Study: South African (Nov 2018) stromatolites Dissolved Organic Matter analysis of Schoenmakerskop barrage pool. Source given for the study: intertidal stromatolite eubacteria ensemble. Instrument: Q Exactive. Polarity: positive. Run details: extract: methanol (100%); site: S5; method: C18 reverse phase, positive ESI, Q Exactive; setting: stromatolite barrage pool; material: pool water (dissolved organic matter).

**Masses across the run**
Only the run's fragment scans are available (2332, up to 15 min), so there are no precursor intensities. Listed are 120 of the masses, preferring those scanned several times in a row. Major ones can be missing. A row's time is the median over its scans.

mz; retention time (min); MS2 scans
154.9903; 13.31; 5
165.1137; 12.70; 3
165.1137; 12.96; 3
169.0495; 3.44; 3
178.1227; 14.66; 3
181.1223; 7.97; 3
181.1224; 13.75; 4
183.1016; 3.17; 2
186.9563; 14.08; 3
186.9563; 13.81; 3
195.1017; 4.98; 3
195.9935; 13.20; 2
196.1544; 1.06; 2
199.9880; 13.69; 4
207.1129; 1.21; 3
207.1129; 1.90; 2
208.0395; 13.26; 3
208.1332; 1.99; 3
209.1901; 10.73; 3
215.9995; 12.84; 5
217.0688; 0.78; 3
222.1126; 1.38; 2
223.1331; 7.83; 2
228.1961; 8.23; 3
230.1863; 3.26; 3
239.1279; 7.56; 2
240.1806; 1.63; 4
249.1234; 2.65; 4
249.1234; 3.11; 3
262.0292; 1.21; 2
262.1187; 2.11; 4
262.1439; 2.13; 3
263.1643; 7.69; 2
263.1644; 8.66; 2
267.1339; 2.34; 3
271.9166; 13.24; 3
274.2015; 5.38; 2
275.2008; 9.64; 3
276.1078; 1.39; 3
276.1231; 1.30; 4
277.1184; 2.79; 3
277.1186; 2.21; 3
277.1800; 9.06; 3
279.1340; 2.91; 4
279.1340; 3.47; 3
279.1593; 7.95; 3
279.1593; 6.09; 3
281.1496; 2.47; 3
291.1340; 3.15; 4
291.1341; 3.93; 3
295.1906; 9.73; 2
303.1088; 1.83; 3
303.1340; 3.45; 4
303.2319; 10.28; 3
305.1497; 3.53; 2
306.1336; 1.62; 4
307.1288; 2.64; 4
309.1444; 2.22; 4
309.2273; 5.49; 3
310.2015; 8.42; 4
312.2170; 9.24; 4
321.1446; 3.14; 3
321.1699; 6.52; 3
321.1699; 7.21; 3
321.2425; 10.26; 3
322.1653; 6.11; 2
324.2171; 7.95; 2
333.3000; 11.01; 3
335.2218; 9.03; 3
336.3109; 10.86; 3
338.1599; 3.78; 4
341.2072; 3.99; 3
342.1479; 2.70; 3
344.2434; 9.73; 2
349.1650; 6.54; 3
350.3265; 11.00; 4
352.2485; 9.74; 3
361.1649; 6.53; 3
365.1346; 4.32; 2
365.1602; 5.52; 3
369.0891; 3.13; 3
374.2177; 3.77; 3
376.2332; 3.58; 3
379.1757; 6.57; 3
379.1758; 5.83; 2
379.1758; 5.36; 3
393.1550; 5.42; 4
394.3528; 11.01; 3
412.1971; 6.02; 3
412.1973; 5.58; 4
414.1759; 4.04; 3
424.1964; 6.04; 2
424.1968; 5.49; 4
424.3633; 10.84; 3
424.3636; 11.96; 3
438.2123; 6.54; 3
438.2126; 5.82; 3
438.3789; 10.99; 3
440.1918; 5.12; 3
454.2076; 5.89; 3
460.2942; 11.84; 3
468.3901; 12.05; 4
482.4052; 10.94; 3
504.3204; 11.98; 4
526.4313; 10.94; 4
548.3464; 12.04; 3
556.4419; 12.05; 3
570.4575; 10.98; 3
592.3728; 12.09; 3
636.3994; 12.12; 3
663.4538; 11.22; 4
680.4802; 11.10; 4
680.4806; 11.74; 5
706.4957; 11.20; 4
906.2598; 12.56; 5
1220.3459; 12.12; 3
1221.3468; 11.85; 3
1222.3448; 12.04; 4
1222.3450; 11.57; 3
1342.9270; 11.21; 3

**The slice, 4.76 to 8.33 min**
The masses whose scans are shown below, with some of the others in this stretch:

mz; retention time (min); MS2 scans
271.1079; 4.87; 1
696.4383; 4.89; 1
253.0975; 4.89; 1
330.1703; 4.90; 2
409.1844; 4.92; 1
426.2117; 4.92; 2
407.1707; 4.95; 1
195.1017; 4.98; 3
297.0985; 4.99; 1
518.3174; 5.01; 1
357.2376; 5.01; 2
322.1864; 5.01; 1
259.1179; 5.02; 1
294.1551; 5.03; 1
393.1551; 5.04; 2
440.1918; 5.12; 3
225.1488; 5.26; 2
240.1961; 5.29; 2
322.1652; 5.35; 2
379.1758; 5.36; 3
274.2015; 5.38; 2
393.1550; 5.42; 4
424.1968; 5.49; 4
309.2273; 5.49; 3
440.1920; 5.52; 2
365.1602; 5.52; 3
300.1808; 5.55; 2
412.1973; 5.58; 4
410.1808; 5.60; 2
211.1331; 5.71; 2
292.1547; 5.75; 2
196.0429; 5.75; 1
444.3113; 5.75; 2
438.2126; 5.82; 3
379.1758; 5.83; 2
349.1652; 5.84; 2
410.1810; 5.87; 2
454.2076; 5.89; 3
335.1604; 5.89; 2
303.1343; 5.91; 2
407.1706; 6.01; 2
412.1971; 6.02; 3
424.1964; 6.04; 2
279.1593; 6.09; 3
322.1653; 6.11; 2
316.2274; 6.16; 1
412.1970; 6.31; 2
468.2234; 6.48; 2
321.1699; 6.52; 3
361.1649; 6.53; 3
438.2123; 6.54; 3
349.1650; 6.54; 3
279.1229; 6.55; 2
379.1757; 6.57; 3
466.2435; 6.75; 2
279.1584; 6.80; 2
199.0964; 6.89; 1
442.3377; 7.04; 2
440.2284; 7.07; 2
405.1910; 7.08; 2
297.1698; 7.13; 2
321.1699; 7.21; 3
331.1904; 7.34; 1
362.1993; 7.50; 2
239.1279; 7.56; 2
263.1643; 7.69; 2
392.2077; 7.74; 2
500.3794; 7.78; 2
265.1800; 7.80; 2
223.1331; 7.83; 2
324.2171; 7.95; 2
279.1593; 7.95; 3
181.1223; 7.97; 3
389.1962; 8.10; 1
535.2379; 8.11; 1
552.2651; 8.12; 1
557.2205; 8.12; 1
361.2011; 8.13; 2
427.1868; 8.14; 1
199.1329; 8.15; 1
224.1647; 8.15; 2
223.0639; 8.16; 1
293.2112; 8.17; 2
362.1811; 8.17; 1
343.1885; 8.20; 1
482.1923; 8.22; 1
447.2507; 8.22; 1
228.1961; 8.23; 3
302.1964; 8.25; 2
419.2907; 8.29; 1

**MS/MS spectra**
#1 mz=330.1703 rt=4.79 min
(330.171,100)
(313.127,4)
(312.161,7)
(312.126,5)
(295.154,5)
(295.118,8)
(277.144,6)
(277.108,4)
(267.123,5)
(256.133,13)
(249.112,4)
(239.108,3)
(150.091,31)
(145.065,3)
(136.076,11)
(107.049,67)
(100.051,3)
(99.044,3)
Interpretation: Peaks explained: 256.133 C16H18NO2+, 150.091 C9H12NO+, 136.076 C8H10NO+, 107.049 C7H7O+. Ion formula probably C19H24NO4+. Estimated probability 0.82.

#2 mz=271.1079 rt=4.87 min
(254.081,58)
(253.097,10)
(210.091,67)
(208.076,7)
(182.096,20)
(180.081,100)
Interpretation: Losses: H3N (ammonia) to 254.081, H2O (water) to 253.097. [M+H]+, C15H14N2O3, NC(=O)N1c2ccccc2C(O)C(O)c2ccccc21, 10,11-Dihydro-10,11-dihydroxycarbamazepine [level 2] No standard was run, so an isomer is possible. Class: Organoheterocyclic compounds / Benzazepines.

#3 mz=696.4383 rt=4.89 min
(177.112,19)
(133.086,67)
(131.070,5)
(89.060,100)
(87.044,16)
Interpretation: Fragment formulas: 177.112 C8H17O4+, 133.086 C6H13O3+, 131.070 C6H11O3+, 89.060 C4H9O2+, 87.044 C4H7O2+. [M+NH4]+ of C30H62O16, probably HO-PEG15-OH, OCCOCCOCCOCCOCCOCCOCCOCCOCCOCCOCCOCCOCCOCCOCCO. Estimated probability 0.89. Likely class: Organooxygen compounds.
Candidates for C30H62O16 [M+NH4]+, with the chance of each:
- HO-PEG15-OH, OCCOCCOCCOCCOCCOCCOCCOCCOCCOCCOCCOCCOCCOCCOCCO 0.89
- other 0.11

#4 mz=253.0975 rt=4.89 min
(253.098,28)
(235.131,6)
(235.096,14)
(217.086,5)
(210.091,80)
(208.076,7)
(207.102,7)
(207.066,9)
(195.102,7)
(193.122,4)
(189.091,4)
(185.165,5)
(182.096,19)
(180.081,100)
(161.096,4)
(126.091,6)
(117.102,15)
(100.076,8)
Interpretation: Elutes with scan 2, and together they fit one molecule, C15H14N2O3, as [M+H]+ there and [M+H-H2O]+ here. From this scan alone: Precursor loses HNCO to 210.091. Assigned ions: 210.091 C14H12NO+, 182.096 C13H12N+, 180.081 C13H10N+. Tentatively Oxcarbazepine, NC(=O)N1c2ccccc2CC(=O)c2ccccc21 (C15H12N2O2, [M+H]+). Estimated probability 0.57. Likely class: Benzazepines.
Candidates for C15H12N2O2 [M+H]+, with the chance of each:
- Oxcarbazepine, NC(=O)N1c2ccccc2CC(=O)c2ccccc21 0.57
- Carbamazepine-10,11-epoxide, NC(=O)N1c2ccccc2C2OC2c2ccccc21 0.19
- other 0.24

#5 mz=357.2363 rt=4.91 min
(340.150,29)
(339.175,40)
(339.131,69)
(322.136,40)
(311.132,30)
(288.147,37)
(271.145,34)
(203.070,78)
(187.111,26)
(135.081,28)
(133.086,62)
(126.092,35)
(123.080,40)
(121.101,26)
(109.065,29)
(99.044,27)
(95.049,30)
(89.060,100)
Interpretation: Low-mass fragments fit 133.086 C6H13O3+, 126.092 C7H12NO+, 123.080 C8H11O+, 95.049 C6H7O+, 89.060 C4H9O2+. No formula scored well. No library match.

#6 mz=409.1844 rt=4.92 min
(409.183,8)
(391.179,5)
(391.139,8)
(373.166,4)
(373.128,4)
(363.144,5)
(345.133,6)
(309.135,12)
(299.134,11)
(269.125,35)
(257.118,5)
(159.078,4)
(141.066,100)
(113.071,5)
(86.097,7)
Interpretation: Low-mass fragments fit 141.066 C6H9N2O2+, 86.097 C5H12N+. No formula scored well. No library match.

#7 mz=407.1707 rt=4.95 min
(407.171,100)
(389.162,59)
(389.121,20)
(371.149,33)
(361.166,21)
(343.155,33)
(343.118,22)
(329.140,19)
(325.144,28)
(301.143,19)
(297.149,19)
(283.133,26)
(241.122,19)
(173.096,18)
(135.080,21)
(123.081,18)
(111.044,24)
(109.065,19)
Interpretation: Precursor loses 2 H2O to 371.149, CH2O2 to 361.166, CH2O2 + H2O to 343.155. Fragment formulas: 371.149 C21H23O6+, 343.155 C20H23O5+, 325.144 C20H21O4+, 283.133 C18H19O3+. Ion formula probably C21H27O8+. Estimated probability 0.84.

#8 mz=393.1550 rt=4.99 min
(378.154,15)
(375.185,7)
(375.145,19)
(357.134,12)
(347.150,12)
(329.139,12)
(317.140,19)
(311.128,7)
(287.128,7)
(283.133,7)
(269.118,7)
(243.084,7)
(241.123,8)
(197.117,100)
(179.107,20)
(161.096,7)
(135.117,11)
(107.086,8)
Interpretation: Precursor loses H2O to 375.145, 2 H2O to 357.134, CH2O2 to 347.150, CH2O2 + H2O to 329.139. Assigned ions: 375.145 C20H23O7+, 197.117 C11H17O3+, 179.107 C11H15O2+. C20H25O8+; most likely C20H24O8 as [M+H]+. No structure assigned. Estimated probability 0.77.

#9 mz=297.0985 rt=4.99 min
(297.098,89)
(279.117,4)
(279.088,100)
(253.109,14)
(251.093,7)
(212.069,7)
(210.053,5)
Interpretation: Precursor loses H2O to 279.088, CO2 to 253.109. Tentatively 4-Carboxynevirapine, O=C1Nc2c(C(=O)O)ccnc2N(C2CC2)c2ncccc21 (C15H12N4O3, [M+H]+). Estimated probability 0.57.
Candidates for C15H12N4O3 [M+H]+, with the chance of each:
- 4-Carboxynevirapine, O=C1Nc2c(C(=O)O)ccnc2N(C2CC2)c2ncccc21 0.57
- other 0.43

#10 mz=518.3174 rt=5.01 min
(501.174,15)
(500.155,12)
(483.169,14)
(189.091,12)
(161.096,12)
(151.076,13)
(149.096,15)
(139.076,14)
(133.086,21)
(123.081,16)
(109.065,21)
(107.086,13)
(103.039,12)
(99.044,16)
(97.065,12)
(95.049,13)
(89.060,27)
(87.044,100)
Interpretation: C22H48NO12+; most likely C22H44O12 as [M+NH4]+. No structure assigned. Estimated probability 0.90. Likely class: Carboxylic acids and derivatives. This scan alone may not settle the call.
Candidates for C22H44O12 [M+NH4]+, with the chance of each:
- CC(=O)OCCOCCOCCOCCOCCOCCOCCOCCOCCOCCO (in silico) 0.19
- COC(=O)CCOCCOCCOCCOCCOCCOCCOCCOCCOCCO 0.03
- other 0.78

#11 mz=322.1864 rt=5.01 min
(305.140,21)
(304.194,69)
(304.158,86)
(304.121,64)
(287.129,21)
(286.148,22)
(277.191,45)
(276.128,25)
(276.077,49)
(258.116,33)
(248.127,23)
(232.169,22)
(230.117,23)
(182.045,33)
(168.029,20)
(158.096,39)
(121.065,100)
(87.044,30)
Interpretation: Ion formula probably C14H28NO7+. The call may need more than this one scan.

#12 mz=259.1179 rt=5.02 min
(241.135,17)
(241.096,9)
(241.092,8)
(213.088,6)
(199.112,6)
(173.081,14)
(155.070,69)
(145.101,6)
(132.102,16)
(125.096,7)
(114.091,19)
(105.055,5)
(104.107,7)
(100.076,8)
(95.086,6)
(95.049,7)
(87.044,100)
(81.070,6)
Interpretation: Peaks explained: 155.070 C8H11O3+, 87.044 C4H7O2+. Ion formula probably C12H19O6+. Estimated probability 0.51.
Candidates for C12H18O6 [M+H]+, with the chance of each:
- 4,8,12-trimethyl-1,5,9-trioxacyclododecane-2,6,10-trione, CC1CC(=O)OC(C)CC(=O)OC(C)CC(=O)O1 0.10
- CC(=O)C1(C)CC2(O)OC(C)(C(C)=O)OC2(C)O1 0.09
- other 0.81

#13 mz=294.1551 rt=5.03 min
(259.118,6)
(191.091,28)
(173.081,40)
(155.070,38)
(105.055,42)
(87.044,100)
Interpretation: Tentatively 3R-[3R-(3R-Hydroxybutyryloxy)-butyryloxy)buteric acid, CC(O)CC(=O)OC(C)CC(=O)OC(C)CC(=O)O (C12H20O7, [M+NH4]+). Estimated probability 0.70. Likely class: Carboxylic acids and derivatives.
Candidates for C12H20O7 [M+NH4]+, with the chance of each:
- 3R-[3R-(3R-Hydroxybutyryloxy)-butyryloxy)buteric acid, CC(O)CC(=O)OC(C)CC(=O)OC(C)CC(=O)O 0.70
- other 0.30

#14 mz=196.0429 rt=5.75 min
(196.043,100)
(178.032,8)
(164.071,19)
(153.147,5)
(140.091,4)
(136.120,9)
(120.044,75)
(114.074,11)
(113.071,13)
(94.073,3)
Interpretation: Precursor loses H2O to 178.032. Ion formula probably C9H10NO2S+. The call may need more than this one scan. Estimated probability 0.84.

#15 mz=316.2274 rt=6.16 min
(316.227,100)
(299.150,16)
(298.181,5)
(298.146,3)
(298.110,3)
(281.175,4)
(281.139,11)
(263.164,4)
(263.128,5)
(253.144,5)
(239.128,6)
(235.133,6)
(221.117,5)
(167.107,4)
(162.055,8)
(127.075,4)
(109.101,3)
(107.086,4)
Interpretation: Low-mass fragments fit 167.107 C10H15O2+, 127.075 C7H11O2+, 109.101 C8H13+, 107.086 C8H11+. No formula scored well. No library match.

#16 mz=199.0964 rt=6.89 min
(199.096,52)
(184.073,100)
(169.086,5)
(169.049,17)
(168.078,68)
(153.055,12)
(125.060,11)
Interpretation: Precursor loses C2H6O to 153.055. Formula candidates: C10H15O4+, score 0.77. If right, neutral C10H14O4, [M+H]+. Assuming C10H15O4+: fragment formulas: 169.049 C8H9O4+, 153.055 C8H9O3+. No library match. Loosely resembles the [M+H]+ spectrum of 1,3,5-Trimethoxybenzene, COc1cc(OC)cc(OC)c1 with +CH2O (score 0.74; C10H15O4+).

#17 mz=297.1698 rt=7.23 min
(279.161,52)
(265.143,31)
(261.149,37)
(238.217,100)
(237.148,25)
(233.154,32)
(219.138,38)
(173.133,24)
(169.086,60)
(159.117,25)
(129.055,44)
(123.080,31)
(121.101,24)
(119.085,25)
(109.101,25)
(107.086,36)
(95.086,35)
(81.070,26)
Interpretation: Precursor loses CH4O to 265.143, 2 H2O to 261.149, C2H4O2 to 237.148, CH2O2 + H2O to 233.154. Assigned product ions: 261.149 C16H21O3+, 219.138 C14H19O2+, 169.086 C9H13O3+, 129.055 C6H9O3+. The ion is C16H25O5+. Estimated probability 0.99.

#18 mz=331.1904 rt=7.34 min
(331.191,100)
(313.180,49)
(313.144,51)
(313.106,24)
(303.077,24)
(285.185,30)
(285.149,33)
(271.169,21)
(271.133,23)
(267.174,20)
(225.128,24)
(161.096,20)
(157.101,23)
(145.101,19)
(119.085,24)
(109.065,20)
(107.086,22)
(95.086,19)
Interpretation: Precursor loses H2O to 313.180, CH2O2 to 285.185, C2H6O to 285.149, C2H4O2 to 271.169. Fragments: 313.180 C20H25O3+, 285.149 C18H21O3+. The ion is C20H27O4+. Estimated probability 1.00.

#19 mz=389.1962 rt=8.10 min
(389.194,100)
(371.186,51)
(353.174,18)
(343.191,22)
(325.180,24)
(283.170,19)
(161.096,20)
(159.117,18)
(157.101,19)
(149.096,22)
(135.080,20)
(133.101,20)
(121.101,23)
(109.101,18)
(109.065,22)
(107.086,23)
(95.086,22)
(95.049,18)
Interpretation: Precursor loses H2O to 371.186, 2 H2O to 353.174, CH2O2 to 343.191, CH2O2 + H2O to 325.180. Fragments: 161.096 C11H13O+, 149.096 C10H13O+, 135.080 C9H11O+, 109.065 C7H9O+, 107.086 C8H11+, 95.086 C7H11+. Ion formula probably C20H30NaO6+. Estimated probability 0.72.

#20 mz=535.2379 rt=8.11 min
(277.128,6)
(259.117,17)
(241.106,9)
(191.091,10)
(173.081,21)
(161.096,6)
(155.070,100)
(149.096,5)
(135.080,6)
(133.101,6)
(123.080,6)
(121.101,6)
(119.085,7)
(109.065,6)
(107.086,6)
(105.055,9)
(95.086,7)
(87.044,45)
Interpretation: Fragments: 259.117 C12H19O6+, 241.106 C12H17O5+, 191.091 C8H15O5+, 173.081 C8H13O4+, 155.070 C8H11O3+, 87.044 C4H7O2+. [M+H]+ of C24H38O13, probably CC(O)CC(=O)OC(C)CC(=O)OC(C)CC(=O)OC(C)CC(=O)OC(C)CC(=O)OC(C)CC(=O)O. Estimated probability 0.72. Likely class: Carboxylic acids and derivatives.
Candidates for C24H38O13 [M+H]+, with the chance of each:
- CC(O)CC(=O)OC(C)CC(=O)OC(C)CC(=O)OC(C)CC(=O)OC(C)CC(=O)OC(C)CC(=O)O 0.72
- other 0.28

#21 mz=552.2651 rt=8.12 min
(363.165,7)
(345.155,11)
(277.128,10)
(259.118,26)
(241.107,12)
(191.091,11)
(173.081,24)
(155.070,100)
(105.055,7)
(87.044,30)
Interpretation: Elutes with scan 20, and together they fit one molecule, C24H38O13, as [M+H]+ there and [M+NH4]+ here. Peaks explained: 259.118 C12H19O6+, 173.081 C8H13O4+, 155.070 C8H11O3+, 87.044 C4H7O2+. [M+NH4]+ of C24H38O13, probably CC(O)CC(=O)OC(C)CC(=O)OC(C)CC(=O)OC(C)CC(=O)OC(C)CC(=O)OC(C)CC(=O)O. Estimated probability 0.76. Likely class: Carboxylic acids and derivatives.
Candidates for C24H38O13 [M+NH4]+, with the chance of each:
- CC(O)CC(=O)OC(C)CC(=O)OC(C)CC(=O)OC(C)CC(=O)OC(C)CC(=O)OC(C)CC(=O)O 0.76
- other 0.24

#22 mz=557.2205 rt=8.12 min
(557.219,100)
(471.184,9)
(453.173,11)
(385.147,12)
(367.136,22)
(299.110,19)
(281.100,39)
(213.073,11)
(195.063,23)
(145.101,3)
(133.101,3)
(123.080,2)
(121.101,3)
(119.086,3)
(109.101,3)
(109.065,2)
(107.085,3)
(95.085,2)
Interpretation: Elutes with scan 20, and the two masses fit one molecule, C24H38O13, as [M+H]+ there and [M+Na]+ here. Fragment formulas: 281.100 C12H18NaO6+, 195.063 C8H12NaO4+. [M+Na]+ of C24H38O13, probably CC(O)CC(=O)OC(C)CC(=O)OC(C)CC(=O)OC(C)CC(=O)OC(C)CC(=O)OC(C)CC(=O)O. Estimated probability 0.77. Likely class: Carboxylic acids and derivatives.
Candidates for C24H38O13 [M+Na]+, with the chance of each:
- CC(O)CC(=O)OC(C)CC(=O)OC(C)CC(=O)OC(C)CC(=O)OC(C)CC(=O)OC(C)CC(=O)O 0.77
- other 0.23

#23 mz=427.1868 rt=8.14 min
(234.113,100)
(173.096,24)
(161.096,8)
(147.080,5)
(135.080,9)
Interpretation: Fragments: 234.113 C13H16NO3+, 173.096 C12H13O+. Tentatively CC(C)(c1ccc(OCC2CNC(=O)O2)cc1)c1ccc(OCC2CNC(=O)O2)cc1 (C23H26N2O6, [M+H]+). Estimated probability 0.55.
Candidates for C23H26N2O6 [M+H]+, with the chance of each:
- CC(C)(c1ccc(OCC2CNC(=O)O2)cc1)c1ccc(OCC2CNC(=O)O2)cc1 0.55
- other 0.45

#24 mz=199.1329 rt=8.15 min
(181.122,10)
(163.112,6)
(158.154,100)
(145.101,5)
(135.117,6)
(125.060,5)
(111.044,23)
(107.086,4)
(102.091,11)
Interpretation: Precursor loses H2O to 181.122. Assigned ions: 181.122 C11H17O2+, 163.112 C11H15O+, 145.101 C11H13+, 135.117 C10H15+, 125.060 C7H9O2+, 111.044 C6H7O2+. C11H19O3+; most likely C11H18O3 as [M+H]+. No structure assigned. Some main peaks are unassigned, so the spectrum may be mixed.

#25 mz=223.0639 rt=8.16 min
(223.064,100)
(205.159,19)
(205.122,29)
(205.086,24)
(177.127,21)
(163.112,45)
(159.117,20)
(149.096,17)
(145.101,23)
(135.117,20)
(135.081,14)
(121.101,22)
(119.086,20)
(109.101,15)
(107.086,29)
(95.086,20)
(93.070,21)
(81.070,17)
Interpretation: Low-mass fragments fit 119.086 C9H11+, 107.086 C8H11+, 95.086 C7H11+, 93.070 C7H9+, 81.070 C6H9+. No formula scored well. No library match.

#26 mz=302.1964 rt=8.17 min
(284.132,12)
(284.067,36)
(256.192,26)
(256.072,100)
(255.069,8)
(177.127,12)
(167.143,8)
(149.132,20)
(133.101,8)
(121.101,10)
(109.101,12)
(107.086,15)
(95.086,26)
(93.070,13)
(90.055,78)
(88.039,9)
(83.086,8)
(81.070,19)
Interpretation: Peaks explained: 149.132 C11H17+, 95.086 C7H11+, 90.055 C3H8NO2+. C15H28NO5+; most likely C15H27NO5 as [M+H]+. No structure assigned. Estimated probability 0.93.

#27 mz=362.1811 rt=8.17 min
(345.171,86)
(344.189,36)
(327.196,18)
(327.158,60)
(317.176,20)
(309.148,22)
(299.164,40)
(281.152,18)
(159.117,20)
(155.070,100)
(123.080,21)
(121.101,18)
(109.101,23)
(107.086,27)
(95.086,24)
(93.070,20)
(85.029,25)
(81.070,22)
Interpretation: Assigned product ions: 155.070 C8H11O3+, 109.101 C8H13+, 107.086 C8H11+, 95.086 C7H11+, 85.029 C4H5O2+, 81.070 C6H9+. Ion formula probably C16H28NO8+. Estimated probability 0.56.

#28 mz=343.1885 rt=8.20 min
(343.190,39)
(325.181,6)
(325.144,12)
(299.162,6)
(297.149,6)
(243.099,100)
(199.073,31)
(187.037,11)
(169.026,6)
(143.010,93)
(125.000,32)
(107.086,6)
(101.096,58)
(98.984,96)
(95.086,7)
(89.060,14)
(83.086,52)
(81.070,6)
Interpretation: Assigned product ions: 243.099 C8H20O6P+, 98.984 H4O4P+. Tentatively bis(2-butoxyethyl) 2-hydroxyethyl phosphate, CCCCOCCOP(=O)(OCCO)OCCOCCCC (C14H31O7P, [M+H]+). Estimated probability 0.62. Likely class: Organic phosphoric acids and derivatives.
Candidates for C14H31O7P [M+H]+, with the chance of each:
- bis(2-butoxyethyl) 2-hydroxyethyl phosphate, CCCCOCCOP(=O)(OCCO)OCCOCCCC 0.62
- CCCCOCCOCCOP(=O)(O)OCCOCCCC (in silico) 0.05
- other 0.33

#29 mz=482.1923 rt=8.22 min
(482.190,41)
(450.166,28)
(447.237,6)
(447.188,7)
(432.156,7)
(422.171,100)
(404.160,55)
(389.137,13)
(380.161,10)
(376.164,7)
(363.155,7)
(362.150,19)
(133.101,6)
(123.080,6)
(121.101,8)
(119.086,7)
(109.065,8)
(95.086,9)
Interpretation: Precursor loses CH4O to 450.166, C2H4O2 to 422.171. Peaks explained: 450.166 C24H24N3O6+, 422.171 C23H24N3O5+, 404.160 C23H22N3O4+. C25H28N3O7+; most likely C25H27N3O7 as [M+H]+. No structure assigned. Estimated probability 0.87.

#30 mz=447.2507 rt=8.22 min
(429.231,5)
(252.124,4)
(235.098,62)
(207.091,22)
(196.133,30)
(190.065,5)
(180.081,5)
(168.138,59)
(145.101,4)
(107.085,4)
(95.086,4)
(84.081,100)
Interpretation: Assigned product ions: 235.098 C14H11N4+, 84.081 C5H10N+. [M+H]+ of C25H30N6O2, probably CCCCC(=O)NC1(C(=O)NCc2ccc(-c3ccccc3-c3nn[nH]n3)cc2)CCCC1. Estimated probability 0.72.
Candidates for C25H30N6O2 [M+H]+, with the chance of each:
- CCCCC(=O)NC1(C(=O)NCc2ccc(-c3ccccc3-c3nn[nH]n3)cc2)CCCC1 0.72
- other 0.28

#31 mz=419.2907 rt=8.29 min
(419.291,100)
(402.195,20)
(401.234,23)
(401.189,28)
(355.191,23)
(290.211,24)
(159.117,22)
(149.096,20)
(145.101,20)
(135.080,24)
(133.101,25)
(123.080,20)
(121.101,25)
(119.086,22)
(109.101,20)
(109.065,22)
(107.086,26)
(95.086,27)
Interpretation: Ion formula probably C24H39N2O4+. This scan alone may not settle the call. Estimated probability 0.90.

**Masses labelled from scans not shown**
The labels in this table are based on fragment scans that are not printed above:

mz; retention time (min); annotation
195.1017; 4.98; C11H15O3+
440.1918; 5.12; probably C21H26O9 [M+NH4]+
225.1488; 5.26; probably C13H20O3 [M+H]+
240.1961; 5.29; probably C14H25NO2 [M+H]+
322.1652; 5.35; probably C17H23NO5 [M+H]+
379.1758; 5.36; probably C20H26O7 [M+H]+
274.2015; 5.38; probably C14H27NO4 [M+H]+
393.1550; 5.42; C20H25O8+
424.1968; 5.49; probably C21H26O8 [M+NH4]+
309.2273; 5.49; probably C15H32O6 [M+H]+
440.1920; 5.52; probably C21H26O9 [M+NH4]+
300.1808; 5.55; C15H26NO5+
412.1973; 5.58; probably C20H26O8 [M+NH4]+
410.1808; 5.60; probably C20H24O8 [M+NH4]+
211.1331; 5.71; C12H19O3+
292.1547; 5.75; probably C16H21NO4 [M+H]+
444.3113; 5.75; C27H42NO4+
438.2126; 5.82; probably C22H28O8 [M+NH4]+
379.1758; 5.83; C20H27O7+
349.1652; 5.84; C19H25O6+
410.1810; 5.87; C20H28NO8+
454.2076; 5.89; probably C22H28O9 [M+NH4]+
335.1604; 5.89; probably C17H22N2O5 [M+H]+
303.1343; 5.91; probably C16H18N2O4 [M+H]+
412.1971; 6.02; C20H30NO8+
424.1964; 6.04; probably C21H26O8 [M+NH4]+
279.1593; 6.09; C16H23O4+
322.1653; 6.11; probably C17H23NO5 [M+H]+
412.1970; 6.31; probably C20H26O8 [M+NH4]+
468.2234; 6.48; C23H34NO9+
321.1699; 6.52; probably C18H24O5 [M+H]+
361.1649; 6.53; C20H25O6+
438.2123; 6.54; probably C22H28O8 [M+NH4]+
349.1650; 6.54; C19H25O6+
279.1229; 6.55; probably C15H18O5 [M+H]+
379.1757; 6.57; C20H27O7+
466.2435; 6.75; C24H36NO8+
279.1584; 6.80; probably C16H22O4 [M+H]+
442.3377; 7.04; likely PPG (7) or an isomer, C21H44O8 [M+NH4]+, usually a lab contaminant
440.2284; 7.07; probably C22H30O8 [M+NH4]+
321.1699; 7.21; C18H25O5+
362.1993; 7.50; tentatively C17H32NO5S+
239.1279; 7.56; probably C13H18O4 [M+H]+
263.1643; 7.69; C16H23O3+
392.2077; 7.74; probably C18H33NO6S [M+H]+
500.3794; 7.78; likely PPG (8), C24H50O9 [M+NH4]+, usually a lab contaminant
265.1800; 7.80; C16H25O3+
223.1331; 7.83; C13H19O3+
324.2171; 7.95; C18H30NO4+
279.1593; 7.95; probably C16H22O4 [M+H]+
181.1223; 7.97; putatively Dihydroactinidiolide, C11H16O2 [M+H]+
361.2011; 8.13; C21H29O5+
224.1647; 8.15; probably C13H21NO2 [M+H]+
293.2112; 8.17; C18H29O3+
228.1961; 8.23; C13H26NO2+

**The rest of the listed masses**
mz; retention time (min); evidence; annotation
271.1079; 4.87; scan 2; putatively 10,11-Dihydro-10,11-dihydroxycarbamazepine, C15H14N2O3 [M+H]+
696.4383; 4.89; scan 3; likely HO-PEG15-OH, C30H62O16 [M+NH4]+, usually a lab contaminant
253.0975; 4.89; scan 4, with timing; tentatively Oxcarbazepine, C15H12N2O2 [M+H]+, though it may just be [M+H-H2O]+ of the molecule that gives 271.1079 (putatively 10,11-Dihydro-10,11-dihydroxycarbamazepine)
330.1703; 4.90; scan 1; tentatively C19H24NO4+
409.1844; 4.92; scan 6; no label
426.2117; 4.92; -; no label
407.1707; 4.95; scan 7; tentatively C21H27O8+
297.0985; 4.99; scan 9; tentatively 4-Carboxynevirapine, C15H12N4O3 [M+H]+
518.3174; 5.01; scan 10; probably C22H44O12 [M+NH4]+
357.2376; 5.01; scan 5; no label
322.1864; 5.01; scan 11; tentatively C14H28NO7+
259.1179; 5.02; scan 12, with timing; probably [M+H-H2O]+ of the molecule that gives 294.1551 (C12H20O7)
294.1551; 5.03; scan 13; tentatively 3R-[3R-(3R-Hydroxybutyryloxy)-butyryloxy)buteric acid, C12H20O7 [M+NH4]+
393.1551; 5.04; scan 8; probably C20H24O8 [M+H]+
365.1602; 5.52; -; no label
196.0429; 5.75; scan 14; tentatively C9H10NO2S+
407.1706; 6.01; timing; probably [M+H]+ of the molecule that gives 424.1964 (C21H26O8)
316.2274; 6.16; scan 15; no label
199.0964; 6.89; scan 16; no label
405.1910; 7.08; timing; probably [M+H-H2O]+ of the molecule that gives 440.2284 (C22H30O8)
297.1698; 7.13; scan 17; C16H25O5+
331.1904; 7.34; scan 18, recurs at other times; C20H27O4+ (perhaps background, or a peak's tail)
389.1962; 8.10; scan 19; tentatively C20H30NaO6+
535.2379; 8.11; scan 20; likely CC(O)CC(=O)OC(C)CC(=O)OC(C)CC(=O)OC(C)CC(=O)OC(C)CC(=O)OC(C)CC(=O)O, C24H38O13 [M+H]+, usually a lab contaminant
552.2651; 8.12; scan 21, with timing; probably [M+NH4]+ of the molecule that gives 535.2379 (C24H38O13), usually a lab contaminant
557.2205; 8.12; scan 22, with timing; probably [M+Na]+ of the molecule that gives 535.2379 (C24H38O13), usually a lab contaminant
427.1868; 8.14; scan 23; tentatively CC(C)(c1ccc(OCC2CNC(=O)O2)cc1)c1ccc(OCC2CNC(=O)O2)cc1, C23H26N2O6 [M+H]+, usually a lab contaminant
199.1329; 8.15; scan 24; probably C11H18O3 [M+H]+ (the spectrum may be mixed)
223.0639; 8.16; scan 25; no label
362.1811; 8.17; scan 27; tentatively C16H28NO8+
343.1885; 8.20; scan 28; tentatively bis(2-butoxyethyl) 2-hydroxyethyl phosphate, C14H31O7P [M+H]+, usually a lab contaminant
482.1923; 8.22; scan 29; probably C25H27N3O7 [M+H]+
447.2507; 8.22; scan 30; likely CCCCC(=O)NC1(C(=O)NCc2ccc(-c3ccccc3-c3nn[nH]n3)cc2)CCCC1, C25H30N6O2 [M+H]+
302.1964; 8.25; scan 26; probably C15H27NO5 [M+H]+
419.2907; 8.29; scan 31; tentatively C24H39N2O4+

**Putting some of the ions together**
- At 5.03 min, 2 masses probably come from one molecule, tentatively 3R-[3R-(3R-Hydroxybutyryloxy)-butyryloxy)buteric acid (C12H20O7): 294.1551 [M+NH4]+ and 259.1179 [M+H-H2O]+.
- At 6.04 min, 2 masses probably come from one molecule, C21H26O8: 424.1964 [M+NH4]+ and 407.1706 [M+H]+.
- At 7.07 min, 2 masses probably come from one molecule, C22H30O8: 440.2284 [M+NH4]+ and 405.1910 [M+H-H2O]+.
- At 8.11 min, 3 masses probably come from one molecule, likely CC(O)CC(=O)OC(C)CC(=O)OC(C)CC(=O)OC(C)CC(=O)OC(C)CC(=O)OC(C)CC(=O)O (C24H38O13), usually a lab contaminant: 535.2379 [M+H]+, 557.2205 [M+Na]+ and 552.2651 [M+NH4]+.